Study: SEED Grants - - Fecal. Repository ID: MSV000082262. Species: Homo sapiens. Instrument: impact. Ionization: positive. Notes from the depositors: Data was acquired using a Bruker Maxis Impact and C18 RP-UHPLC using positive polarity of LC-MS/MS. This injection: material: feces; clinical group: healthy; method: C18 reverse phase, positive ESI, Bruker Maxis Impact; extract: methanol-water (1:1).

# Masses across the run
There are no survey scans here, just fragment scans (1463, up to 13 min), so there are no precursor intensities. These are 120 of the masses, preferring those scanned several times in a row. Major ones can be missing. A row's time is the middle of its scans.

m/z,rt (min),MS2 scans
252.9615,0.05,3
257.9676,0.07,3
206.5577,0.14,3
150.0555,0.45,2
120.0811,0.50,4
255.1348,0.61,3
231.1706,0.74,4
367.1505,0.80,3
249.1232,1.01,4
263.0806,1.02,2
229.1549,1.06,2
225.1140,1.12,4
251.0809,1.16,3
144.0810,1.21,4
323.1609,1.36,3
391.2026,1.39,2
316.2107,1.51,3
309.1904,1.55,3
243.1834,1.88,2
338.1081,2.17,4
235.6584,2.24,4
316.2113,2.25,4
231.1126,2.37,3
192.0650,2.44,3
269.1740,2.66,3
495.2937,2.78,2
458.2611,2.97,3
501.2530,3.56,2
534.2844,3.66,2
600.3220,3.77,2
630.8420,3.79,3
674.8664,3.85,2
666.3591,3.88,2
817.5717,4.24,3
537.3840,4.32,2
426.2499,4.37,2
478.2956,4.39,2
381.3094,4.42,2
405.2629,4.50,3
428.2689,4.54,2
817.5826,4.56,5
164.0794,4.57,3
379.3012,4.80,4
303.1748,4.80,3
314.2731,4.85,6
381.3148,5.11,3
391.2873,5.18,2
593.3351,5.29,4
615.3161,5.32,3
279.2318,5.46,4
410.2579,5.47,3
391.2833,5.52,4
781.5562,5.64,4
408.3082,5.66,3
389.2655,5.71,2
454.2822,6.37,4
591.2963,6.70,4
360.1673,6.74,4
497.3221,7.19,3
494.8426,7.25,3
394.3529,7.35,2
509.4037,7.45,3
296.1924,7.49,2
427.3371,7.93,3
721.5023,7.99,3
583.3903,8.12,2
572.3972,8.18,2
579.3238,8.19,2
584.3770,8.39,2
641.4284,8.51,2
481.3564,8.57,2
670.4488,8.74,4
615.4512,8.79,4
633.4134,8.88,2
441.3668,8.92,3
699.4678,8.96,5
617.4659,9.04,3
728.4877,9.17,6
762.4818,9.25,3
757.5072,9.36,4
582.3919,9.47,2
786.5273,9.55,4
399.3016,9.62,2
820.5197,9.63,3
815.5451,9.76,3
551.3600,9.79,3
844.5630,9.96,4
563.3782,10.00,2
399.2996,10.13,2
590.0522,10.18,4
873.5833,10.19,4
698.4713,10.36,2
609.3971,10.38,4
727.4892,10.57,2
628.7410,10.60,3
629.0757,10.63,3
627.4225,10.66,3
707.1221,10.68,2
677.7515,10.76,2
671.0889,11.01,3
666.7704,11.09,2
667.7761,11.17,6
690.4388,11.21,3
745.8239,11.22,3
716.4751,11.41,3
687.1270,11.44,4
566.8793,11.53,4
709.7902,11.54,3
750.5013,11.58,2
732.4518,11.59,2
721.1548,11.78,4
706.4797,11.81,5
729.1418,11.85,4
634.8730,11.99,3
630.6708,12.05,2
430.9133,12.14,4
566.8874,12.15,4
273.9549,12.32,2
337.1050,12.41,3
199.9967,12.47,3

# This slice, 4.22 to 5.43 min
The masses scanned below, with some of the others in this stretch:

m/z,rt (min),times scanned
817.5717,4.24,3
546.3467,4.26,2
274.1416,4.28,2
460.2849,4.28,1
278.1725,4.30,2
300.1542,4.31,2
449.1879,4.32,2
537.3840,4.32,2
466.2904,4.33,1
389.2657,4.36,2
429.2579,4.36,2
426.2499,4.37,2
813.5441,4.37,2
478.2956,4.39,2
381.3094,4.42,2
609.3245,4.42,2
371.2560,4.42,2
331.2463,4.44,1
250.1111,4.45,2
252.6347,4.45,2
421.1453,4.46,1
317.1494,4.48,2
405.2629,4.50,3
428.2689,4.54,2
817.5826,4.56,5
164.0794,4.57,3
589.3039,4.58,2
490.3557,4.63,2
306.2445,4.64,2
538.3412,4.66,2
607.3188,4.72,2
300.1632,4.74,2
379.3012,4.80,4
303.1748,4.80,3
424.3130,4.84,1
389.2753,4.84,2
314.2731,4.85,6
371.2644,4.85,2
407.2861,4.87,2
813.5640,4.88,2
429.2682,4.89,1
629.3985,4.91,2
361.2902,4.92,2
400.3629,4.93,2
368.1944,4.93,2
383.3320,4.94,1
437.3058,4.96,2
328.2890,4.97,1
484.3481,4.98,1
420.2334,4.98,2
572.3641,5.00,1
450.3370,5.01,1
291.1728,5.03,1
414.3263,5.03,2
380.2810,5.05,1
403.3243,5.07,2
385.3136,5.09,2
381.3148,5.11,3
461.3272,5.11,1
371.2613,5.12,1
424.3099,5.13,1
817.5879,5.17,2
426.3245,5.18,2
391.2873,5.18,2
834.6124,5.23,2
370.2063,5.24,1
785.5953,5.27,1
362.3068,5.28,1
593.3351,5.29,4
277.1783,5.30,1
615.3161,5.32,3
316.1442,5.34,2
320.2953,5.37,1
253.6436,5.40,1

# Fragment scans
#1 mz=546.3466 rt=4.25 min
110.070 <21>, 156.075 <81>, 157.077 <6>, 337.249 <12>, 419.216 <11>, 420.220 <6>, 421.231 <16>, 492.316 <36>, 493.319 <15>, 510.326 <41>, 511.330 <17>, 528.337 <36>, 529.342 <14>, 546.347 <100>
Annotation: Neutral losses: H2O to 528.337, 2 H2O to 510.326, 3 H2O to 492.316.

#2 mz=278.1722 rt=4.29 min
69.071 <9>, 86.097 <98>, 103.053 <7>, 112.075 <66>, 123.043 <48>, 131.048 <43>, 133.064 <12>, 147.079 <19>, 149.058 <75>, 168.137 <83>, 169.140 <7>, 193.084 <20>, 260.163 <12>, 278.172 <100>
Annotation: Neutral losses: H2O to 260.163. Formula candidates: C16H24NO3+ 0.75. The first would be C16H23NO3 as [M+H]+. Under C16H24NO3+: assigned product ions: 260.163 C16H22NO2+, 168.137 C10H18NO+, 149.058 C9H9O2+, 147.079 C10H11O+, 133.064 C9H9O+, 131.048 C9H7O+, 123.043 C7H7O2+, 112.075 C6H10NO+, 103.053 C8H7+, 86.097 C5H12N+, 69.071 C5H9+.

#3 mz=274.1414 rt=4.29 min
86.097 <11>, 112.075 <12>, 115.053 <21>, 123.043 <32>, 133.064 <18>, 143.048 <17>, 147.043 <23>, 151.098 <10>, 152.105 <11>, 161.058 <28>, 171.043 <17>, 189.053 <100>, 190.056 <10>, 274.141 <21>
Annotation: Ion formula C16H20NO3+; adduct and structure open.

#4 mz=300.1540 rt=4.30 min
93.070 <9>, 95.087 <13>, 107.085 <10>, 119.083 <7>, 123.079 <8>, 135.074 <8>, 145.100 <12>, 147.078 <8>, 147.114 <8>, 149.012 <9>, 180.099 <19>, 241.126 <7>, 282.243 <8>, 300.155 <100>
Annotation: Low-mass fragments fit 95.087 C7H11+.

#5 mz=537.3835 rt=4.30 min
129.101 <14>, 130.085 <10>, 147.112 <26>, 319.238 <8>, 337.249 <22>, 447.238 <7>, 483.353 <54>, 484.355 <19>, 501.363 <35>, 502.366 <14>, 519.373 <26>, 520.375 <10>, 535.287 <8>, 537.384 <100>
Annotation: Neutral losses: H2O to 519.373, 2 H2O to 501.363, 3 H2O to 483.353. Low-mass fragments fit 147.112 C6H15N2O2+.

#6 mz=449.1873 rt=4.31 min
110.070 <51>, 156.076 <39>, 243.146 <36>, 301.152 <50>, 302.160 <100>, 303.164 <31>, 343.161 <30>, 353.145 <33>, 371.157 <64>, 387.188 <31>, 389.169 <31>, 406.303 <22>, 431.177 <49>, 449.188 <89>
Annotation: Neutral losses: H2O to 431.177, C2H4O2 to 389.169. Formula candidates: C17H29N4O10+ 0.40.

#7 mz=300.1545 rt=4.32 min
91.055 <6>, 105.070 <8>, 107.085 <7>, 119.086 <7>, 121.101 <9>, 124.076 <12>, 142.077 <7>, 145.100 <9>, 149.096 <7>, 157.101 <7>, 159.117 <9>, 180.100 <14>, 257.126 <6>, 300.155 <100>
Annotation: Tentatively O=C(CCCCc1ccc(O)c(O)c1)N1CCCCC1 (C16H23NO3, [M+Na]+). This ion alone may not settle the call.
Annotated peaks:
91.055 C7H7+
105.070 C8H9+
119.086 C9H11+
124.076 C7H10NO+
149.096 C10H13O+
159.117 C12H15+
180.100 C8H15NNaO2+
300.155 C16H23NNaO3+ precursor

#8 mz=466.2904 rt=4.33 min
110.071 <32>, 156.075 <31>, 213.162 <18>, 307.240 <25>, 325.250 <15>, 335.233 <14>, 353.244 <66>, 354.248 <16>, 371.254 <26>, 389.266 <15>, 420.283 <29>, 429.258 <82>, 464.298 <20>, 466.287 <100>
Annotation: Neutral losses: CH2O2 to 420.283.

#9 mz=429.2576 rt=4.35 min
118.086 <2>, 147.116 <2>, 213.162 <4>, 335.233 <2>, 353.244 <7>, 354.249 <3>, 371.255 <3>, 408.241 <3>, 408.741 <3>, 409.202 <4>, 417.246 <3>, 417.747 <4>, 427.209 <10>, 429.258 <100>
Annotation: Ion formula C24H38NaO5+; adduct and structure open. This ion alone may not settle the call.

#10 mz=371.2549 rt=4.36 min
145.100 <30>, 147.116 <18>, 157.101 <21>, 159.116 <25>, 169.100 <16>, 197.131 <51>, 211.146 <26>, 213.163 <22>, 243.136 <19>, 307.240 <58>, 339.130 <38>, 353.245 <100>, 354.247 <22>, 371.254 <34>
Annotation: Ion formula C24H35O3+; adduct and structure open. A better scan would help confirm this.
Annotated peaks:
145.100 C11H13+
147.116 C11H15+
157.101 C12H13+
159.116 C12H15+
169.100 C13H13+
197.131 C15H17+
213.163 C16H21+
243.136 C16H19O2+
307.240 C23H31+
353.245 C24H33O2+

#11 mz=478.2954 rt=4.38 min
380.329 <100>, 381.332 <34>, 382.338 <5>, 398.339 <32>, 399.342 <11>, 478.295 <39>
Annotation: Tentative composition C27H44NO4S+.

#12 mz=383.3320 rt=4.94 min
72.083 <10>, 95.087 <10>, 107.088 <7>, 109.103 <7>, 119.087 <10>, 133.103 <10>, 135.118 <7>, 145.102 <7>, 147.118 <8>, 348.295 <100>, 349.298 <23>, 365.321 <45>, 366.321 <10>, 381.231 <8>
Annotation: Neutral losses: H2O to 365.321, H2O + NH3 to 348.295. Low-mass fragments fit 135.118 C10H15+, 109.103 C8H13+, 95.087 C7H11+. Formula candidates: C22H43N2O3+ 0.12.

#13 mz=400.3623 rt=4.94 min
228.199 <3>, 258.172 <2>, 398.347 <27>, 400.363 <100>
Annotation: Formula candidates: C27H46NO+ 0.28; C24H50NOS+ 0.15.

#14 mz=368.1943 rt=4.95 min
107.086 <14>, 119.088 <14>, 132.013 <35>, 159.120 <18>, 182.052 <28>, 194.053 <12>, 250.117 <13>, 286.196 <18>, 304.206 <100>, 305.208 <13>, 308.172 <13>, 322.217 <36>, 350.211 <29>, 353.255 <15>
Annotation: Tentative composition C19H30NO4S+. A better scan would help confirm this.
Annotated peaks:
107.086 C8H11+
132.013 C4H6NO2S+
159.120 C9H19S+
308.172 C17H26NO2S+

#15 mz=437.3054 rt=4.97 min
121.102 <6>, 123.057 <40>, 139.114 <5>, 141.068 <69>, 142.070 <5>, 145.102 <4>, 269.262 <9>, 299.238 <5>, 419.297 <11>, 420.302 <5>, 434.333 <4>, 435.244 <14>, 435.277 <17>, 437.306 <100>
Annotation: Neutral losses: H2O to 419.297. Low-mass fragments fit 139.114 C9H15O+, 121.102 C9H13+.

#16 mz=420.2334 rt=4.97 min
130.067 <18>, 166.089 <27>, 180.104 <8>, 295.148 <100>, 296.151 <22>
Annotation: Tentative composition C25H30N3O3+.
Annotated peaks:
130.067 C9H8N+
166.089 C9H12NO2+
180.104 C10H14NO2+

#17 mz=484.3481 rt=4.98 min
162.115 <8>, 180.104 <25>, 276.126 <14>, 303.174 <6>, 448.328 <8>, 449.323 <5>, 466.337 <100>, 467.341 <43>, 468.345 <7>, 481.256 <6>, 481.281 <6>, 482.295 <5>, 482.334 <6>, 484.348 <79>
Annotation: Tentative composition C30H46NO4+. A better scan would help confirm this.
Annotated peaks:
162.115 C7H16NO3+
180.104 C10H14NO2+
276.126 C15H18NO4+
448.328 C30H42NO2+
466.337 C30H44NO3+
484.348 C30H46NO4+ precursor

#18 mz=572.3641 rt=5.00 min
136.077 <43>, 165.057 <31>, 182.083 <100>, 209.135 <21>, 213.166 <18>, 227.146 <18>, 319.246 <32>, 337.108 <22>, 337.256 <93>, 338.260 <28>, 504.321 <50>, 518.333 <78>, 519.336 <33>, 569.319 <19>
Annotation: Neutral losses: 3 H2O to 518.333. Formula candidates: C26H54NO12+ 0.26. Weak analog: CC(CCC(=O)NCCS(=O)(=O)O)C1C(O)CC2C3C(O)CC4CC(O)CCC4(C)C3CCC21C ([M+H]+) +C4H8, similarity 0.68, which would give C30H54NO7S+.

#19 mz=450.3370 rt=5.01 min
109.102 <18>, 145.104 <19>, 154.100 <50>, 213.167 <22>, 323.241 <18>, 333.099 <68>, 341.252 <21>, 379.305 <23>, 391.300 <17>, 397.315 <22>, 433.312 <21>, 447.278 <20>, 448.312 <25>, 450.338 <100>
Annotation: Neutral losses: NH3 to 433.312.

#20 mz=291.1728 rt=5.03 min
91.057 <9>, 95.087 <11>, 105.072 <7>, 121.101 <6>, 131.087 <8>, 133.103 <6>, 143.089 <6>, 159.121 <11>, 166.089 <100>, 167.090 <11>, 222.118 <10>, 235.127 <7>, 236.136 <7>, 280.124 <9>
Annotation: Low-mass fragments fit 95.087 C7H11+. Formula candidates: C13H27N2O3S+ 0.21; C16H23N2O3+ 0.09.

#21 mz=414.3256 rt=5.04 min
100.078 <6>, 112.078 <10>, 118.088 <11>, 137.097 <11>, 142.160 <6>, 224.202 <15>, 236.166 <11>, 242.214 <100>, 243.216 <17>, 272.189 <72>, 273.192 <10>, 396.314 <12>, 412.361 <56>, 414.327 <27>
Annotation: Tentative composition C23H44NO5+. The call may need more than this one scan.
Annotated peaks:
137.097 C9H13O+
224.202 C14H26NO+
242.214 C14H28NO2+
272.189 C14H26NO4+
396.314 C23H42NO4+
414.327 C23H44NO5+ precursor

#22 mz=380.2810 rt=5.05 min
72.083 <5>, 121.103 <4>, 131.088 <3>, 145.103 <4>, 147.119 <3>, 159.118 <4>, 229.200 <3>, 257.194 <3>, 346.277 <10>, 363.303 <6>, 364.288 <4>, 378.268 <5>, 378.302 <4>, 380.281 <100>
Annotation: Tentative composition C22H38NO4+.
Annotated peaks:
121.103 C9H13+
131.088 C10H11+
145.103 C11H13+
147.119 C11H15+
159.118 C12H15+
380.281 C22H38NO4+ precursor

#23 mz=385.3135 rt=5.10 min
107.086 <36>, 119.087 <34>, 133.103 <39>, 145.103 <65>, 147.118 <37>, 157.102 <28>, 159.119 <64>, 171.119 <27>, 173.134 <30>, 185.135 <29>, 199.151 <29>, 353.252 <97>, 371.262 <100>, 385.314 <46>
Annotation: Ion formula C26H41O2+; adduct and structure open. A better scan would help confirm this.
Annotated peaks:
107.086 C8H11+
119.087 C9H11+
133.103 C10H13+
145.103 C11H13+
147.118 C11H15+
157.102 C12H13+
159.119 C12H15+
171.119 C13H15+
173.134 C13H17+
185.135 C14H17+
199.151 C15H19+
385.314 C26H41O2+ precursor

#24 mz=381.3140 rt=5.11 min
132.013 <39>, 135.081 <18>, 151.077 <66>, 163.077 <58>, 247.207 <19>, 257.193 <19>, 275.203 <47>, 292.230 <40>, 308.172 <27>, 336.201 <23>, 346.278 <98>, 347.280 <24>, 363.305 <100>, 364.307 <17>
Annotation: Tentative composition C22H41N2O3+.
Annotated peaks:
135.081 C9H11O+
151.077 C9H11O2+
163.077 C10H11O2+
247.207 C17H27O+
292.230 C18H30NO2+
346.278 C22H36NO2+
363.305 C22H39N2O2+

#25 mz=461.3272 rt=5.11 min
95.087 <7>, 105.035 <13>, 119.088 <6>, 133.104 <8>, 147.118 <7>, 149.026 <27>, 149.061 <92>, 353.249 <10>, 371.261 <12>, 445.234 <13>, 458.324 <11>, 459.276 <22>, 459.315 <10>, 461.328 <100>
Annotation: Low-mass fragments fit 95.087 C7H11+.

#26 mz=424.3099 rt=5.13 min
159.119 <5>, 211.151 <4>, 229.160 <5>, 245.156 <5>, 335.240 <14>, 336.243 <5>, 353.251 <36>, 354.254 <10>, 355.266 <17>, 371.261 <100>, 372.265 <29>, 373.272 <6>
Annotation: [M+NH4]+ of C24H38O5; probably 3-Dehydrocholic acid, CC(CCC(=O)O)C1CCC2C3C(O)CC4CC(=O)CCC4(C)C3CC(O)C12C or a near isomer.
Annotated peaks:
159.119 C12H15+
211.151 C16H19+
229.160 C16H21O+
335.240 C24H31O+
353.251 C24H33O2+
371.261 C24H35O3+
Possible structures for C24H38O5 [M+NH4]+ (probability):
3-Dehydrocholic acid, CC(CCC(=O)O)C1CCC2C3C(O)CC4CC(=O)CCC4(C)C3CC(O)C12C: 0.38
other: 0.62

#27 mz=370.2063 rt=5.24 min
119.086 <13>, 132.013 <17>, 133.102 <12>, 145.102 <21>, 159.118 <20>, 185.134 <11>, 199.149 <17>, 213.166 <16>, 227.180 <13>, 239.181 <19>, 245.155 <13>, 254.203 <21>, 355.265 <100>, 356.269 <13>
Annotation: C19H32NO4S+; most likely C19H31NO4S as [M+H]+. No structure assigned. Class: Carboxylic acids and derivatives. A better scan would help confirm this.
Annotated peaks:
119.086 C9H11+
132.013 C4H6NO2S+
133.102 C10H13+
145.102 C11H13+
159.118 C12H15+
185.134 C14H17+
199.149 C15H19+
227.180 C17H23+
239.181 C18H23+

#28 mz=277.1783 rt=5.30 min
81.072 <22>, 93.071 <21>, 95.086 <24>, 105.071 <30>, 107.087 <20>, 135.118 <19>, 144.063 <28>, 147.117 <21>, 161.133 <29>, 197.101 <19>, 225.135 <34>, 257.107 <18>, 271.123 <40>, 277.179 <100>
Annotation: Low-mass fragments fit 135.118 C10H15+, 107.087 C8H11+, 93.071 C7H9+, 81.072 C6H9+.

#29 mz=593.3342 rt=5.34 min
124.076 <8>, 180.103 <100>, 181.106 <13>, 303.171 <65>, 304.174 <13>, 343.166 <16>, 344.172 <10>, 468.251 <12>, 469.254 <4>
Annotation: Tentatively Urobilinogen, CCC1=C(C)C(Cc2[nH]c(Cc3[nH]c(CC4NC(=O)C(C)=C4CC)c(C)c3CCC(=O)O)c(CCC(=O)O)c2C)NC1=O (C33H44N4O6, [M+H]+). A better scan would help confirm this.
Annotated peaks:
124.076 C7H10NO+
180.103 C10H14NO2+
303.171 C17H23N2O3+
Possible structures for C33H44N4O6 [M+H]+ (probability):
Urobilinogen, CCC1=C(C)C(Cc2[nH]c(Cc3[nH]c(CC4NC(=O)C(C)=C4CC)c(C)c3CCC(=O)O)c(CCC(=O)O)c2C)NC1=O: 0.59
CCC1=C(C)C(Cc2[nH]c(Cc3[nH]c(CC4NC(=O)C(CC)=C4C)c(C)c3CCC(=O)O)c(CCC(=O)O)c2C)NC1=O: 0.05
other: 0.36

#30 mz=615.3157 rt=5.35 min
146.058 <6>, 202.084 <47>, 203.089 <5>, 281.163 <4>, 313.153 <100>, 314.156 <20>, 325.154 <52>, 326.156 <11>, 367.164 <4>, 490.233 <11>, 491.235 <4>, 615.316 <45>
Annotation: Comes out with scan 29, and the two masses fit one molecule, C33H44N4O6, as [M+H]+ there and [M+Na]+ here. Tentatively Urobilinogen, CCC1=C(C)C(Cc2[nH]c(Cc3[nH]c(CC4NC(=O)C(C)=C4CC)c(C)c3CCC(=O)O)c(CCC(=O)O)c2C)NC1=O (C33H44N4O6, [M+Na]+).
Possible structures for C33H44N4O6 [M+Na]+ (probability):
Urobilinogen, CCC1=C(C)C(Cc2[nH]c(Cc3[nH]c(CC4NC(=O)C(C)=C4CC)c(C)c3CCC(=O)O)c(CCC(=O)O)c2C)NC1=O: 0.55
CCC1=C(C)C(Cc2[nH]c(Cc3[nH]c(CC4NC(=O)C(CC)=C4C)c(C)c3CCC(=O)O)c(CCC(=O)O)c2C)NC1=O: 0.16
other: 0.29

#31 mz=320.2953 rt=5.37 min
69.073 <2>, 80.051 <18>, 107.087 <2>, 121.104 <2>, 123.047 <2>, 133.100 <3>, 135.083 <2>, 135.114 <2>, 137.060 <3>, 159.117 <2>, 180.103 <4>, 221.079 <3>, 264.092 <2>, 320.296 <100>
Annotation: C21H38NO+; most likely C21H38NO as [M]+. No structure assigned. Class: Pyridines and derivatives. A better scan would help confirm this.
Annotated peaks:
80.051 C5H6N+
107.087 C8H11+
159.117 C12H15+
320.296 C21H38NO+ precursor
Possible structures for C21H38NO [M]+ (probability):
16-pyridin-1-ium-1-ylhexadecan-1-ol, OCCCCCCCCCCCCCCCC[n+]1ccccc1: 0.13
other: 0.87

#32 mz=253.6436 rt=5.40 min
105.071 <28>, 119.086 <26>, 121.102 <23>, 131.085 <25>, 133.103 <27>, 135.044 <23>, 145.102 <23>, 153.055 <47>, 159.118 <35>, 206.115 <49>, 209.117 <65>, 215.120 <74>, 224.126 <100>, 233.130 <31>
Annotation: Unassigned.

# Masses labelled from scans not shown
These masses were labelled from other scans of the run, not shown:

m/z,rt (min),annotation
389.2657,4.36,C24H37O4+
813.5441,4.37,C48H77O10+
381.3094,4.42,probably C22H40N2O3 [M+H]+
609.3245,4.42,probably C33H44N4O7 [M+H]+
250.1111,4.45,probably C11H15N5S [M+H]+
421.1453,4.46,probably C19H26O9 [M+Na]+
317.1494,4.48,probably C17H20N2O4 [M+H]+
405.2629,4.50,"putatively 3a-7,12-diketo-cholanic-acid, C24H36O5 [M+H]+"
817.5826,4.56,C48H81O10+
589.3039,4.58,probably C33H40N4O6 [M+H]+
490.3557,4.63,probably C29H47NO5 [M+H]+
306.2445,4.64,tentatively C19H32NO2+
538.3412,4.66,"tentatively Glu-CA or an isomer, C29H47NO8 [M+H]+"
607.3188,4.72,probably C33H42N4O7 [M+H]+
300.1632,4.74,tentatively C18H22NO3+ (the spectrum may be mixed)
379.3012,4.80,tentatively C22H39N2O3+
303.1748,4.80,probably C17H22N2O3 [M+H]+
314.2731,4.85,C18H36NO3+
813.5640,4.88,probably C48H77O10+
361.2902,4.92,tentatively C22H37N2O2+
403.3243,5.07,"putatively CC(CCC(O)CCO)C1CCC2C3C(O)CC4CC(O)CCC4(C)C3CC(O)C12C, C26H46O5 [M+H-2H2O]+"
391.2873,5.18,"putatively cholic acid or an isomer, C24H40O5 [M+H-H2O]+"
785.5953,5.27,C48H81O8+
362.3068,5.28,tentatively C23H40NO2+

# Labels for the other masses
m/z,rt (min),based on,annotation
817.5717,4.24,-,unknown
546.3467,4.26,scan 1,unknown
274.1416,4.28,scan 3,probably C16H20NO3+
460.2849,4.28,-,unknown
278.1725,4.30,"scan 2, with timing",probably [M+H]+ of the molecule that gives 300.1542 (tentatively O=C(CCCCc1ccc(O)c(O)c1)N1CCCCC1)
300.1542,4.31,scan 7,"tentatively O=C(CCCCc1ccc(O)c(O)c1)N1CCCCC1, C16H23NO3 [M+Na]+"
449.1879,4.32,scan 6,unknown
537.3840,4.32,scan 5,unknown
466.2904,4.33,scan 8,unknown
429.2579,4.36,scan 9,probably C24H38NaO5+
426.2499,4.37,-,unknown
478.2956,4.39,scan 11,tentatively C27H44NO4S+
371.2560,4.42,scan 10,probably C24H35O3+
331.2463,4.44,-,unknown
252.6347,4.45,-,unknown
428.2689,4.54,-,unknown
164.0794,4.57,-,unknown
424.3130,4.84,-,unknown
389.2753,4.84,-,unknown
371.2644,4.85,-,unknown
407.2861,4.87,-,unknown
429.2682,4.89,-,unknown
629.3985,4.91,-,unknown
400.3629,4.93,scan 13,unknown
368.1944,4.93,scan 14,tentatively C19H30NO4S+
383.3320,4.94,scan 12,unknown
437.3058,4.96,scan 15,unknown
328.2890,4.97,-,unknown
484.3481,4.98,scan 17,tentatively C30H46NO4+
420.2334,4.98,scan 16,tentatively C25H30N3O3+
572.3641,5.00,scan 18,unknown
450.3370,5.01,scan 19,unknown
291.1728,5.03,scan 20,unknown
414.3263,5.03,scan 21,tentatively C23H44NO5+
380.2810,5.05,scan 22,tentatively C22H38NO4+
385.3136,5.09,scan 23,probably C26H41O2+
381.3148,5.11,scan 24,tentatively C22H41N2O3+
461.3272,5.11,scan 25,unknown
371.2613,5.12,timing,probably [M+H-2H2O]+ of the molecule that gives 424.3099 (likely 3-Dehydrocholic acid or an isomer)
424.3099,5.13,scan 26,"likely 3-Dehydrocholic acid or an isomer, C24H38O5 [M+NH4]+"
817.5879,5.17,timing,probably [2M+H]+ of the molecule that gives 391.2873 (putatively cholic acid or an isomer)
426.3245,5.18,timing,probably [M+NH4]+ of the molecule that gives 391.2873 (putatively cholic acid or an isomer)
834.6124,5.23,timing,probably [2M+NH4]+ of the molecule that gives 391.2873 (putatively cholic acid or an isomer)
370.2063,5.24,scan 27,probably C19H31NO4S [M+H]+
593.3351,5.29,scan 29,"tentatively Urobilinogen, C33H44N4O6 [M+H]+"
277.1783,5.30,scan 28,unknown
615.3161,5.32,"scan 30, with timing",probably [M+Na]+ of the molecule that gives 593.3351 (tentatively Urobilinogen)
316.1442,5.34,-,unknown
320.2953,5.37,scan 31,probably C21H38NO [M]+
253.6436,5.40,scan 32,unknown

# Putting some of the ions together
- At 4.31 min, 2 masses probably come from one molecule, tentatively O=C(CCCCc1ccc(O)c(O)c1)N1CCCCC1 (C16H23NO3): 300.1542 [M+Na]+ and 278.1725 [M+H]+.
- At 5.13 min, 2 masses probably come from one molecule, likely 3-Dehydrocholic acid or an isomer (C24H38O5): 424.3099 [M+NH4]+ and 371.2613 [M+H-2H2O]+.
- At 5.18 min, 4 masses probably come from one molecule, putatively cholic acid or an isomer (C24H40O5): 391.2873 [M+H-H2O]+, 426.3245 [M+NH4]+, 817.5879 [2M+H]+ and 834.6124 [2M+NH4]+.
- At 5.29 min, 2 masses probably come from one molecule, tentatively Urobilinogen (C33H44N4O6): 593.3351 [M+H]+ and 615.3161 [M+Na]+.